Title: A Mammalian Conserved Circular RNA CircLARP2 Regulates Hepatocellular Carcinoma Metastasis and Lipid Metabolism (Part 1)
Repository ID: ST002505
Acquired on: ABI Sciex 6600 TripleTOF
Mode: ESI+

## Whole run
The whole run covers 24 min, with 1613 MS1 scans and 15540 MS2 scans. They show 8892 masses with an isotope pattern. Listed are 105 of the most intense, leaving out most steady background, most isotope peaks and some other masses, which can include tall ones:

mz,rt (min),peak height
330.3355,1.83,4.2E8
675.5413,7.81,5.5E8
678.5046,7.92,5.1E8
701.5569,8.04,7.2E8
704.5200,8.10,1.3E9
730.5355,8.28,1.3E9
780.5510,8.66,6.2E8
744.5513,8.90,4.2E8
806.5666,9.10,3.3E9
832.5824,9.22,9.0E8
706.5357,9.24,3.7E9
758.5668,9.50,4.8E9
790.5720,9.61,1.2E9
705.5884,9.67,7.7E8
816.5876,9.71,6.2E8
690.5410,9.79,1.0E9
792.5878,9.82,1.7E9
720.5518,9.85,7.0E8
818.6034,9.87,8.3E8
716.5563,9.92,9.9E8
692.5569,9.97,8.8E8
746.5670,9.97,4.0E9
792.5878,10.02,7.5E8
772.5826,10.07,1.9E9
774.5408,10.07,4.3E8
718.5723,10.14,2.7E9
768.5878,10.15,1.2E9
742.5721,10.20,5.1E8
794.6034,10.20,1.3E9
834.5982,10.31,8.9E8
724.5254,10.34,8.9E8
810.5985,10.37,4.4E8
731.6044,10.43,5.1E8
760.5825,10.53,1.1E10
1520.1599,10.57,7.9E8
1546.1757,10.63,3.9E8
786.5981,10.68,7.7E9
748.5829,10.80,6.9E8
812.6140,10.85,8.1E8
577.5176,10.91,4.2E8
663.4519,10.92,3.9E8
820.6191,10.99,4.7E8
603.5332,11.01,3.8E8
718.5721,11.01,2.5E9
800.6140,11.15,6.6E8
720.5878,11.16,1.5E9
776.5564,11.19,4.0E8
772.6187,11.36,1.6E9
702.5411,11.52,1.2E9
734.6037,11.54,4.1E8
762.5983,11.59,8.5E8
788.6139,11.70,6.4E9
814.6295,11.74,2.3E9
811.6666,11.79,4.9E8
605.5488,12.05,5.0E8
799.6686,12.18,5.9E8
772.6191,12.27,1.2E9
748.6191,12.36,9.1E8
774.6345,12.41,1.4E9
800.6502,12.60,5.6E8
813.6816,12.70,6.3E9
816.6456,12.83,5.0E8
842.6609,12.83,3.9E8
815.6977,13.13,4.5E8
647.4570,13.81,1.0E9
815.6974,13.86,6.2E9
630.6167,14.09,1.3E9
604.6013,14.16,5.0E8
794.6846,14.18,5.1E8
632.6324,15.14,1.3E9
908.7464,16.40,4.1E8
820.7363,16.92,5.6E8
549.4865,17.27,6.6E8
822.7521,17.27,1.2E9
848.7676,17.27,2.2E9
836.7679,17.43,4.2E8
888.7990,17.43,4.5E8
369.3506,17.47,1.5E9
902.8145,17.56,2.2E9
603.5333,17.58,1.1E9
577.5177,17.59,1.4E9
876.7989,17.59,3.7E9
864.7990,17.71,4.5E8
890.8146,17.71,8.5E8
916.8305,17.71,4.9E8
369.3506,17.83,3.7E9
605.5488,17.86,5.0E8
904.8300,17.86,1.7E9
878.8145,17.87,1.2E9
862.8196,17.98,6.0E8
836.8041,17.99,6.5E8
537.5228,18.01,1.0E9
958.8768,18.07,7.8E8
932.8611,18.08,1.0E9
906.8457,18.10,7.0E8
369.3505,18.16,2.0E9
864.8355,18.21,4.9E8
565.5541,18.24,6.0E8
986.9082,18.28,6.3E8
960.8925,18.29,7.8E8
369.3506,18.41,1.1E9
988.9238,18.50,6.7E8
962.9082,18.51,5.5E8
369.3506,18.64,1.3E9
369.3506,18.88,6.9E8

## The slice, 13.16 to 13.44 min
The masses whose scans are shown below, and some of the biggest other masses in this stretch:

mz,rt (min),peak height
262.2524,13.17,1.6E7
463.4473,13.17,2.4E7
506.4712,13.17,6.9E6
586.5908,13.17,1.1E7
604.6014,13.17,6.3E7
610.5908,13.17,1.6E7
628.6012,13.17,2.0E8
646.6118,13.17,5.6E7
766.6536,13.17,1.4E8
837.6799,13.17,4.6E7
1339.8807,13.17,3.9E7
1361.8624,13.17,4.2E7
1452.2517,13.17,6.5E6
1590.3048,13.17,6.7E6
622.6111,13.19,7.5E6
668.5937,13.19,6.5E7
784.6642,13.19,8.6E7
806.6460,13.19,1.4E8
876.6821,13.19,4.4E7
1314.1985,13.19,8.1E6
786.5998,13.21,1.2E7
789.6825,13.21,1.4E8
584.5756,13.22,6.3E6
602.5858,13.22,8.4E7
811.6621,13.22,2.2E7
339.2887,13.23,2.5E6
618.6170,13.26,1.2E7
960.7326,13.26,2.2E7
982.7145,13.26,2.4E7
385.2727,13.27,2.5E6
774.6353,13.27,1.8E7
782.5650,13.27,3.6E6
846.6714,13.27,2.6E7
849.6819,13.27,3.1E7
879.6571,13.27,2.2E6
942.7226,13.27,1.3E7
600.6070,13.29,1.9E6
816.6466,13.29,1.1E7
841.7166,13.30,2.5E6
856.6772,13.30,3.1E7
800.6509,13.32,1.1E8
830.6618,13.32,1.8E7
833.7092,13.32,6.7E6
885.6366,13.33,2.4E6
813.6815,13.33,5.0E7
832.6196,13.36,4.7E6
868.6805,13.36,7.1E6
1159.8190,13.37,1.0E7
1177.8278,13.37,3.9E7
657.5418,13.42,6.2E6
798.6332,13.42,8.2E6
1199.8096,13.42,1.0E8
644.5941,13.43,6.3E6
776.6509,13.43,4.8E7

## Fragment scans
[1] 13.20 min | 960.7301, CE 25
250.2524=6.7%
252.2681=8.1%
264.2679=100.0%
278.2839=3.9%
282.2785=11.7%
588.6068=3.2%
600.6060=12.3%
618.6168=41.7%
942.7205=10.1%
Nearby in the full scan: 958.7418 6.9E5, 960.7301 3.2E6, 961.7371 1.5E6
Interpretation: C53H102NO13+; most likely C53H101NO13 as [M+H]+. No structure assigned. Likely class: Sphingolipids.
Peak assignments: 618.6168 = C41H80NO2+ | 282.2785 = C18H36NO+ | 264.2679 = C18H34N+ | 252.2681 = C17H34N+ | 250.2524 = C17H32N+

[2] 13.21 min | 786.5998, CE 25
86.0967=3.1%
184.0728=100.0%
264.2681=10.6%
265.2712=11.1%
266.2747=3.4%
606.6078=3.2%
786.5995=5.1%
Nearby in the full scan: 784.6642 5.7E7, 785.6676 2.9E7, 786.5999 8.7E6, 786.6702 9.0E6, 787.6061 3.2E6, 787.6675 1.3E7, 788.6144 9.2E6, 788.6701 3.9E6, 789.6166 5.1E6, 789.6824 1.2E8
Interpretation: Ion formula C44H85NO8P+; adduct and structure open. Likely class: Glycerophospholipids.
Peak assignments: 786.5995 = C44H85NO8P+ precursor | 264.2681 = C18H34N+ | 184.0728 = C5H15NO4P+

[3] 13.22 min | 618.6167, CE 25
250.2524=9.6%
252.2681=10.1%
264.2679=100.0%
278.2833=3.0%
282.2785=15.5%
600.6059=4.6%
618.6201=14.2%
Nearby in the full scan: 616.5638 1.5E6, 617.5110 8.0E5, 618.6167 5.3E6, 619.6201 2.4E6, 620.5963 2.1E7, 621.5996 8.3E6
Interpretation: Appears at about the same time as scan 1, whose fragments include this mass, so it may be a piece formed before the scan. Going by this scan only: Ion formula C41H80NO2+; adduct and structure open. Likely class: Sphingolipids.
Peak assignments: 618.6201 = C41H80NO2+ precursor | 282.2785 = C18H36NO+ | 264.2679 = C18H34N+ | 252.2681 = C17H34N+ | 250.2524 = C17H32N+

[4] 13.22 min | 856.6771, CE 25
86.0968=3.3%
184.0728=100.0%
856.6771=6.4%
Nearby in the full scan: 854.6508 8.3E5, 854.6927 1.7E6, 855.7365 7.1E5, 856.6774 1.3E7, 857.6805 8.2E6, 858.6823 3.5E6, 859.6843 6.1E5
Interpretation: C49H95NO8P+; most likely C49H94NO8P as [M+H]+. No structure assigned. Likely class: Glycerophospholipids.
Peak assignments: 856.6771 = C49H95NO8P+ precursor | 184.0728 = C5H15NO4P+

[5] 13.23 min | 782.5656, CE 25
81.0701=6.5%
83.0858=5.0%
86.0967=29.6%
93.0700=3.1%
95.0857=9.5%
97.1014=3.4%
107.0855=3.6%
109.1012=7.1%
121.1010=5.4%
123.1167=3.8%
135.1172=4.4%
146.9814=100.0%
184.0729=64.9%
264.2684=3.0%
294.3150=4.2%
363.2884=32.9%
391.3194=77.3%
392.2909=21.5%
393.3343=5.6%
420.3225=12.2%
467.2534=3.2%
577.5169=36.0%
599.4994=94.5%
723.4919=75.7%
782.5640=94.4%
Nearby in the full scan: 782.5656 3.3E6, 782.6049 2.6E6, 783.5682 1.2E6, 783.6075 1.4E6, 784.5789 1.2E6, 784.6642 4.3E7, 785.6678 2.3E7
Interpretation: Best ion formula, uncertain: C42H82NNaO8P+.
Peak assignments: 782.5640 = C42H82NNaO8P+ precursor | 723.4919 = C39H73NaO8P+ loss of C3H9N | 599.4994 = C37H68NaO4+ | 577.5169 = C35H70NaO4+ | 393.3343 = C23H46NaO3+ | 391.3194 = C23H44NaO3+ | 363.2884 = C23H39O3+ | 294.3150 = C20H40N+ | 146.9814 = C2H5NaO4P+ | 135.1172 = C10H15+ | 121.1010 = C9H13+ | 109.1012 = C8H13+ | 95.0857 = C7H11+ | 86.0967 = C5H12N+ | 83.0858 = C6H11+ | 81.0701 = C6H9+

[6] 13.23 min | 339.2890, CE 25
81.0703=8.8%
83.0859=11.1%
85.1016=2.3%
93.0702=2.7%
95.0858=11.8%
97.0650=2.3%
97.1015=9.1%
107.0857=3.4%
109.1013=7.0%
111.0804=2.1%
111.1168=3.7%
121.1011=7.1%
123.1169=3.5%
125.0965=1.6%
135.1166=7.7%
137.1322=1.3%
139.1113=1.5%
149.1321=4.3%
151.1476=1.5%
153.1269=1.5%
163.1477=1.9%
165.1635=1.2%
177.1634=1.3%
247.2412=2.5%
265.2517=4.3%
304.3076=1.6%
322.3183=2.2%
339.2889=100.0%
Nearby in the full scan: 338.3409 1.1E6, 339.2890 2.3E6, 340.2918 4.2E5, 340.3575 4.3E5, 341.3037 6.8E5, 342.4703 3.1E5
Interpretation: C21H39O3+; most likely C21H40O4 as [M+H-H2O]+. No structure assigned. Likely class: Glycerolipids.
Peak assignments: 339.2889 = C21H39O3+ precursor | 265.2517 = C18H33O+ loss of C3H6O2 | 247.2412 = C18H31+ loss of C3H8O3 | 177.1634 = C13H21+ | 165.1635 = C12H21+ | 163.1477 = C12H19+ | 153.1269 = C10H17O+ | 151.1476 = C11H19+ | 149.1321 = C11H17+ | 139.1113 = C9H15O+ | 137.1322 = C10H17+ | 135.1166 = C10H15+ | 125.0965 = C8H13O+ | 123.1169 = C9H15+ | 121.1011 = C9H13+ | 111.1168 = C8H15+ | 111.0804 = C7H11O+ | 109.1013 = C8H13+ | 107.0857 = C8H11+ | 97.1015 = C7H13+ | 97.0650 = C6H9O+ | 95.0858 = C7H11+ | 93.0702 = C7H9+ | 85.1016 = C6H13+ | 83.0859 = C6H11+ | 81.0703 = C6H9+

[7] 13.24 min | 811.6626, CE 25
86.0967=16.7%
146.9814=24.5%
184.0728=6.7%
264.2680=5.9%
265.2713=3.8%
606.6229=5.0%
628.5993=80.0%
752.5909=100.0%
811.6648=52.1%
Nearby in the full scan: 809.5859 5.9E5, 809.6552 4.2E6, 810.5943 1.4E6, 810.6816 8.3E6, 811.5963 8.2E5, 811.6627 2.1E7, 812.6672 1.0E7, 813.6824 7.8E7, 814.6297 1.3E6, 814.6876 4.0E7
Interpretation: Probably SM 40:0;O2, C45H93N2O6P, as [M+Na]+.
Peak assignments: 811.6648 = C45H93N2NaO6P+ precursor | 752.5909 = C42H84NNaO6P+ loss of C3H9N | 628.5993 = C40H79NNaO2+ | 264.2680 = C18H34N+ | 146.9814 = C2H5NaO4P+ | 86.0967 = C5H12N+

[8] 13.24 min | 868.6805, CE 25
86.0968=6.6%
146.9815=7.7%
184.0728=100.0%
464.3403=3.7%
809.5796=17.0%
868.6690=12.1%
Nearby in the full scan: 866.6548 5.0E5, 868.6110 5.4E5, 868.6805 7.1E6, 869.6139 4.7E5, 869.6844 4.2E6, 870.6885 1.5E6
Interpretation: C50H95NO8P+; most likely C50H94NO8P as [M+H]+. No structure assigned. Likely class: Glycerophospholipids.
Peak assignments: 868.6690 = C50H95NO8P+ precursor | 184.0728 = C5H15NO4P+ | 86.0968 = C5H12N+

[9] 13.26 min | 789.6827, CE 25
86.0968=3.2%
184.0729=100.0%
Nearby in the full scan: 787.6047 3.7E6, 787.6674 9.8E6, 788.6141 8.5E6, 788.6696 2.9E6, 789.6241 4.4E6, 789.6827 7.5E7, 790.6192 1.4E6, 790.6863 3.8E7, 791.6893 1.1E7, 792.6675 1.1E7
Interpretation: Appears at about the same time as scan 7, and the two masses fit one molecule, C45H93N2O6P, as [M+Na]+ there and [M+H]+ here. So this ion is probably C45H94N2O6P+.
Peak assignments: 184.0729 = C5H15NO4P+

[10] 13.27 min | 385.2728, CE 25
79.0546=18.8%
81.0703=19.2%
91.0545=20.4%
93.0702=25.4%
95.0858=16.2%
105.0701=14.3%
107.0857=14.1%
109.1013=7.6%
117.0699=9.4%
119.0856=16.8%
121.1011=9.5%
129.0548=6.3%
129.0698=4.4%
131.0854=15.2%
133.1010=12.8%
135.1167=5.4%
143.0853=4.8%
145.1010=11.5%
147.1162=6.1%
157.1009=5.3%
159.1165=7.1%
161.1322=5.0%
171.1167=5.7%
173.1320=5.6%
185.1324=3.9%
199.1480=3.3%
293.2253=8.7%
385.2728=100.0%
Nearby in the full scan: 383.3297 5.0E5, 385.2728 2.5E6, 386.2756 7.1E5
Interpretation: Ion formula C25H37O3+; adduct and structure open. Possibly formed in the source.
Peak assignments: 385.2728 = C25H37O3+ precursor | 199.1480 = C15H19+ | 185.1324 = C14H17+ | 173.1320 = C13H17+ | 171.1167 = C13H15+ | 161.1322 = C12H17+ | 159.1165 = C12H15+ | 157.1009 = C12H13+ | 147.1162 = C11H15+ | 145.1010 = C11H13+ | 143.0853 = C11H11+ | 135.1167 = C10H15+ | 133.1010 = C10H13+ | 131.0854 = C10H11+ | 129.0698 = C10H9+ | 129.0548 = C6H9O3+ | 121.1011 = C9H13+ | 119.0856 = C9H11+ | 117.0699 = C9H9+ | 109.1013 = C8H13+ | 107.0857 = C8H11+ | 105.0701 = C8H9+ | 95.0858 = C7H11+ | 93.0702 = C7H9+ | 91.0545 = C7H7+ | 81.0703 = C6H9+ | 79.0546 = C6H7+

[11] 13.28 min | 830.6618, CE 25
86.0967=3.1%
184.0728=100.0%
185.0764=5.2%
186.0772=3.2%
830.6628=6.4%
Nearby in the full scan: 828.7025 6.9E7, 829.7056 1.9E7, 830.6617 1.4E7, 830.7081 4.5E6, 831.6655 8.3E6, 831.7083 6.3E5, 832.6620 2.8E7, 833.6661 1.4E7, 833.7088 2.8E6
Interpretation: Level 3: PC 39:1 | C47H92NO8P | [M+H]+.
Peak assignments: 830.6628 = C47H93NO8P+ precursor | 184.0728 = C5H15NO4P+

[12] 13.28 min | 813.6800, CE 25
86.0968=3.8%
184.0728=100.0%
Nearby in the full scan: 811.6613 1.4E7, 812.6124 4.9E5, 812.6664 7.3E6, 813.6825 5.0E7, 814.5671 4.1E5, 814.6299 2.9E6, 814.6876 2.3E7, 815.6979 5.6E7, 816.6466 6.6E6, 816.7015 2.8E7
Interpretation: sphingomyelin; SM 42:2;O2; C47H93N2O6P; [M+H]+.
Peak assignments: 184.0728 = C5H15NO4P+

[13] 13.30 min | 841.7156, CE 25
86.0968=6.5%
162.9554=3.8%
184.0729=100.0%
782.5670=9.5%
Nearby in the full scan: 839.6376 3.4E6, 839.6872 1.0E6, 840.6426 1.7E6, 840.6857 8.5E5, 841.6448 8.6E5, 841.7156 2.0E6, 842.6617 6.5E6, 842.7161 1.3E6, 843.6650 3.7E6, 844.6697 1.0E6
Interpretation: [M+H]+ of SM 44:2;O2, C49H97N2O6P (rule-based lipid annotation).
Peak assignments: 184.0729 = C5H15NO4P+ | 86.0968 = C5H12N+

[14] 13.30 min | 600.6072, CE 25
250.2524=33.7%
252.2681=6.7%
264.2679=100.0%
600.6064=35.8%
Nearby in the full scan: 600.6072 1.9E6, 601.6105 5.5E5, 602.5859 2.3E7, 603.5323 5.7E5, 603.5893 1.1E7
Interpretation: Tentative formulas, best first: C41H78NO+ 0.69. Under C41H78NO+: assigned product ions: 264.2679 C18H34N+, 252.2681 C17H34N+, 250.2524 C17H32N+. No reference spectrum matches.

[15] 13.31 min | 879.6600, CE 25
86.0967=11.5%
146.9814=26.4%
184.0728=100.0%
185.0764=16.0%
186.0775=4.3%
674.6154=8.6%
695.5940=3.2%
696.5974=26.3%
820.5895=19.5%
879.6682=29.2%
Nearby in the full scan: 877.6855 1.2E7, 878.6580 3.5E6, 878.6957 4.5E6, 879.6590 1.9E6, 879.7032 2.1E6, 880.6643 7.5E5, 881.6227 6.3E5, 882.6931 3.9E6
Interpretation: Small ions: 86.0967 C5H12N+. Formula: undetermined. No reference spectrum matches. The spectrum may be mixed.

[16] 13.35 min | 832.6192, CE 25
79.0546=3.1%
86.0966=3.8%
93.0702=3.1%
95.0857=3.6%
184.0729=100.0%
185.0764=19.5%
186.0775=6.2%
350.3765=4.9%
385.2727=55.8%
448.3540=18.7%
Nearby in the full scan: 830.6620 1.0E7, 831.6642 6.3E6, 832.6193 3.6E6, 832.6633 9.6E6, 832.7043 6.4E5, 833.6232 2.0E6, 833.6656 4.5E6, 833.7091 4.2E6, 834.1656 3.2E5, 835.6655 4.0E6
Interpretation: Ion formula C49H87NO7P+; adduct and structure open. Likely class: Glycerophospholipids.
Peak assignments: 448.3540 = C24H51NO4P+ | 184.0729 = C5H15NO4P+

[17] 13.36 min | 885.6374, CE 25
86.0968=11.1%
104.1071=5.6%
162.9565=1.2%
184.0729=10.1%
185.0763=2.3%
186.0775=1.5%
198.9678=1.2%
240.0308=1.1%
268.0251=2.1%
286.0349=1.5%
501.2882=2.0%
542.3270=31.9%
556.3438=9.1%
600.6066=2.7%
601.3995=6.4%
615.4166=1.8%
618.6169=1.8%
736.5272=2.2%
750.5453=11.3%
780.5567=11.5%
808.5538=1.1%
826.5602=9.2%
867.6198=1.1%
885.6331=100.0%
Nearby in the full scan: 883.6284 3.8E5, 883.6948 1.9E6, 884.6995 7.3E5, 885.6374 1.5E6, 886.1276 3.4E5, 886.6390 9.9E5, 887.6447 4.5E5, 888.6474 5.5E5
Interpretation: Small ions: 104.1071 C5H14NO+, 86.0968 C5H12N+. Often a marker: 104.1071 (choline); isomers are possible. Formula: undetermined. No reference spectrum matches.

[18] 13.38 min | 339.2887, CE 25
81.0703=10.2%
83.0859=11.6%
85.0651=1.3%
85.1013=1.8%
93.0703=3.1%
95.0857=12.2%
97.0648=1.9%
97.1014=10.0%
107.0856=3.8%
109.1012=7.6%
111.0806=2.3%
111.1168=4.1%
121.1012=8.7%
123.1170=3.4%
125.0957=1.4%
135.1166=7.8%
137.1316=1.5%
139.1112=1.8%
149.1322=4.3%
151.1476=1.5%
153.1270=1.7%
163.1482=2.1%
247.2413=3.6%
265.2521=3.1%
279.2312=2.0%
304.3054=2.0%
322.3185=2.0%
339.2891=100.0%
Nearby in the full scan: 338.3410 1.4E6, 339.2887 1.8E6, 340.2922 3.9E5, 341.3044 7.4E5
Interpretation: Ion formula C21H39O3+; adduct and structure open. Likely class: Glycerolipids. Possibly formed in the source.
Peak assignments: 339.2891 = C21H39O3+ precursor | 279.2312 = C18H31O2+ loss of C3H8O | 265.2521 = C18H33O+ loss of C3H6O2 | 247.2413 = C18H31+ loss of C3H8O3 | 163.1482 = C12H19+ | 153.1270 = C10H17O+ | 151.1476 = C11H19+ | 149.1322 = C11H17+ | 139.1112 = C9H15O+ | 137.1316 = C10H17+ | 135.1166 = C10H15+ | 125.0957 = C8H13O+ | 123.1170 = C9H15+ | 121.1012 = C9H13+ | 111.1168 = C8H15+ | 111.0806 = C7H11O+ | 109.1012 = C8H13+ | 107.0856 = C8H11+ | 97.1014 = C7H13+ | 97.0648 = C6H9O+ | 95.0857 = C7H11+ | 93.0703 = C7H9+ | 85.1013 = C6H13+ | 85.0651 = C5H9O+ | 83.0859 = C6H11+ | 81.0703 = C6H9+

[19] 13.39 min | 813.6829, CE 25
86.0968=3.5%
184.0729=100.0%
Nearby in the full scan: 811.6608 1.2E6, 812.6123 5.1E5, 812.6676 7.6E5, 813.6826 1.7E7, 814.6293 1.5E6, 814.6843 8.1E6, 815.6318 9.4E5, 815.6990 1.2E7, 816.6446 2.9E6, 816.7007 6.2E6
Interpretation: C47H94N2O6P+; most likely C47H93N2O6P as [M+H]+. No structure assigned. Likely class: Sphingolipids.
Peak assignments: 184.0729 = C5H15NO4P+

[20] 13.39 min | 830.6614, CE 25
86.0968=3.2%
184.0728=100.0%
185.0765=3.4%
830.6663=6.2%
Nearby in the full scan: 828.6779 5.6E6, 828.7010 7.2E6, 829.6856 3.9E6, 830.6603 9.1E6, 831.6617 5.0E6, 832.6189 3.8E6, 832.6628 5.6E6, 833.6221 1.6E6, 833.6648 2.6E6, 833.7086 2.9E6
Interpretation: Level 3: PC 39:1 | C47H92NO8P | [M+H]+.
Peak assignments: 830.6663 = C47H93NO8P+ precursor | 184.0728 = C5H15NO4P+

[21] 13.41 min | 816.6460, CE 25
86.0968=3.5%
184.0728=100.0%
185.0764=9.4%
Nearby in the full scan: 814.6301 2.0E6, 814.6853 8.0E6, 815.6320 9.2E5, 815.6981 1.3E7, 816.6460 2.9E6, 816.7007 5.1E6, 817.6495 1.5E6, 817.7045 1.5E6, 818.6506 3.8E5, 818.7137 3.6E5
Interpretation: C46H91NO8P+; most likely C46H90NO8P as [M+H]+. No structure assigned. Likely class: Glycerophospholipids.
Peak assignments: 184.0728 = C5H15NO4P+

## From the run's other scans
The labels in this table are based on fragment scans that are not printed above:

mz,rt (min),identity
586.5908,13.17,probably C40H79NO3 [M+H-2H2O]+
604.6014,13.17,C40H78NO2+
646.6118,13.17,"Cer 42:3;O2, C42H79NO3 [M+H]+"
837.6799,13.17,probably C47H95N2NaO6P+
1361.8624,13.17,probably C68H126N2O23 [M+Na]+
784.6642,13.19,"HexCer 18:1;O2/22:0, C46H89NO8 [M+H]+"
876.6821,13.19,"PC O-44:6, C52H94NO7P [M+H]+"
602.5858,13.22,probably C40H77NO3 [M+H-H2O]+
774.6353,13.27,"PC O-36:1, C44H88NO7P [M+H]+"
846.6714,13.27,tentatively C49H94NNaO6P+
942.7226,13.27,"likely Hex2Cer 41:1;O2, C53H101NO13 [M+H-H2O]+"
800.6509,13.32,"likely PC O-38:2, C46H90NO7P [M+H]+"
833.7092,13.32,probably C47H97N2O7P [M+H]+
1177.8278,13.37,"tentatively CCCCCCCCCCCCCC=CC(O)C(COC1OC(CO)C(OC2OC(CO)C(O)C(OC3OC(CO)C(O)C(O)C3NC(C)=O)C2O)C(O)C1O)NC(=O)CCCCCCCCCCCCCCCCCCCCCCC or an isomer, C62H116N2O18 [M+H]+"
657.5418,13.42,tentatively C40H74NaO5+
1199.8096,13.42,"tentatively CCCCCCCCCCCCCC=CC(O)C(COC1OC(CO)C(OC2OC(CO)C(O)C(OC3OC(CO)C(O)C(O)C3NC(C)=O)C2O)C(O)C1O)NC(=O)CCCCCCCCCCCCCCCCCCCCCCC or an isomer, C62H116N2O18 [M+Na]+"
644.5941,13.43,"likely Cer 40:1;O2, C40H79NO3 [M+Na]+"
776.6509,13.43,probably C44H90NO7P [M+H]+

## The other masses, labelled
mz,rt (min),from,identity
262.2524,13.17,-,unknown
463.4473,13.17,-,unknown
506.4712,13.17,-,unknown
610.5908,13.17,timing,probably [M+H-2H2O]+ of the molecule that gives 646.6118 (Cer 42:3;O2)
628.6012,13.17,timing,probably [M+H-H2O]+ of the molecule that gives 646.6118 (Cer 42:3;O2)
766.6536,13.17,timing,probably [M+H-H2O]+ of the molecule that gives 784.6642 (HexCer 18:1;O2/22:0)
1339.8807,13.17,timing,probably [M+H]+ of the molecule that gives 1361.8624 (C68H126N2O23)
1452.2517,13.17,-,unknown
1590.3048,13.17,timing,probably [2M+Na]+ of the molecule that gives 784.6642 (HexCer 18:1;O2/22:0)
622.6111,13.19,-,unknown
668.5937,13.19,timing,probably [M+Na]+ of the molecule that gives 646.6118 (Cer 42:3;O2)
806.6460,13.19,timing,probably [M+Na]+ of the molecule that gives 784.6642 (HexCer 18:1;O2/22:0)
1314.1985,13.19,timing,probably [2M+Na]+ of the molecule that gives 646.6118 (Cer 42:3;O2)
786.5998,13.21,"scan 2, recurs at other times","C44H85NO8P+ (perhaps background, or a peak's tail)"
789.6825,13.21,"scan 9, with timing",probably [M+H]+ of the molecule that gives 811.6621 (likely SM 40:0;O2)
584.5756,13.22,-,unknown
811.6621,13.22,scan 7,"likely SM 40:0;O2, C45H93N2O6P [M+Na]+"
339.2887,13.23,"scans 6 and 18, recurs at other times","probably C21H40O4 [M+H-H2O]+ (perhaps background, or a peak's tail)"
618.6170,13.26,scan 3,C41H80NO2+
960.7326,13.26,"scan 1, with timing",probably [M+H]+ of the molecule that gives 942.7226 (likely Hex2Cer 41:1;O2)
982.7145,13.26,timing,probably [M+Na]+ of the molecule that gives 942.7226 (likely Hex2Cer 41:1;O2)
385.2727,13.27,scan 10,C25H37O3+
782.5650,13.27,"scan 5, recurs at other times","tentatively C42H82NNaO8P+ (perhaps background, or a peak's tail)"
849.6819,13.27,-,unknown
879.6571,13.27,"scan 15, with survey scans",probably an isotope peak of 878.6567
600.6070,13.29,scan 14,unknown
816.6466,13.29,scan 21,probably C46H90NO8P [M+H]+
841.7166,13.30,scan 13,"SM 44:2;O2, C49H97N2O6P [M+H]+"
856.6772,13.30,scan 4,probably C49H94NO8P [M+H]+
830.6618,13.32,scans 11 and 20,"PC 39:1, C47H92NO8P [M+H]+"
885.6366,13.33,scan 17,unknown
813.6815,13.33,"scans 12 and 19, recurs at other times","SM 42:2;O2, C47H93N2O6P [M+H]+ (perhaps background, or a peak's tail)"
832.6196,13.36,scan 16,C49H87NO7P+
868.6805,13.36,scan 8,probably C50H94NO8P [M+H]+
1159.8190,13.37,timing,probably [M+H-H2O]+ of the molecule that gives 1177.8278 (C62H116N2O18)
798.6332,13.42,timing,probably [M+Na]+ of the molecule that gives 776.6509 (C44H90NO7P)

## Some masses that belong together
- At 13.17 min, 5 masses probably come from one molecule, Cer 42:3;O2 (C42H79NO3): 646.6118 [M+H]+, 668.5937 [M+Na]+, 628.6012 [M+H-H2O]+, 610.5908 [M+H-2H2O]+ and 1314.1985 [2M+Na]+.
- At 13.17 min, 2 masses probably come from one molecule, C68H126N2O23: 1361.8624 [M+Na]+ and 1339.8807 [M+H]+.
- At 13.19 min, 4 masses probably come from one molecule, HexCer 18:1;O2/22:0 (C46H89NO8): 784.6642 [M+H]+, 806.6460 [M+Na]+, 766.6536 [M+H-H2O]+ and 1590.3048 [2M+Na]+.
- At 13.22 min, 2 masses probably come from one molecule, likely SM 40:0;O2 (C45H93N2O6P): 811.6621 [M+Na]+ and 789.6825 [M+H]+.
- At 13.27 min, 3 masses probably come from one molecule, likely Hex2Cer 41:1;O2 (C53H101NO13): 942.7226 [M+H-H2O]+, 960.7326 [M+H]+ and 982.7145 [M+Na]+.
- At 13.37 min, 2 masses probably come from one molecule, tentatively CCCCCCCCCCCCCC=CC(O)C(COC1OC(CO)C(OC2OC(CO)C(O)C(OC3OC(CO)C(O)C(O)C3NC(C)=O)C2O)C(O)C1O)NC(=O)CCCCCCCCCCCCCCCCCCCCCCC or an isomer (C62H116N2O18): 1177.8278 [M+H]+ and 1159.8190 [M+H-H2O]+.
- At 13.43 min, 2 masses probably come from one molecule, C44H90NO7P: 776.6509 [M+H]+ and 798.6332 [M+Na]+.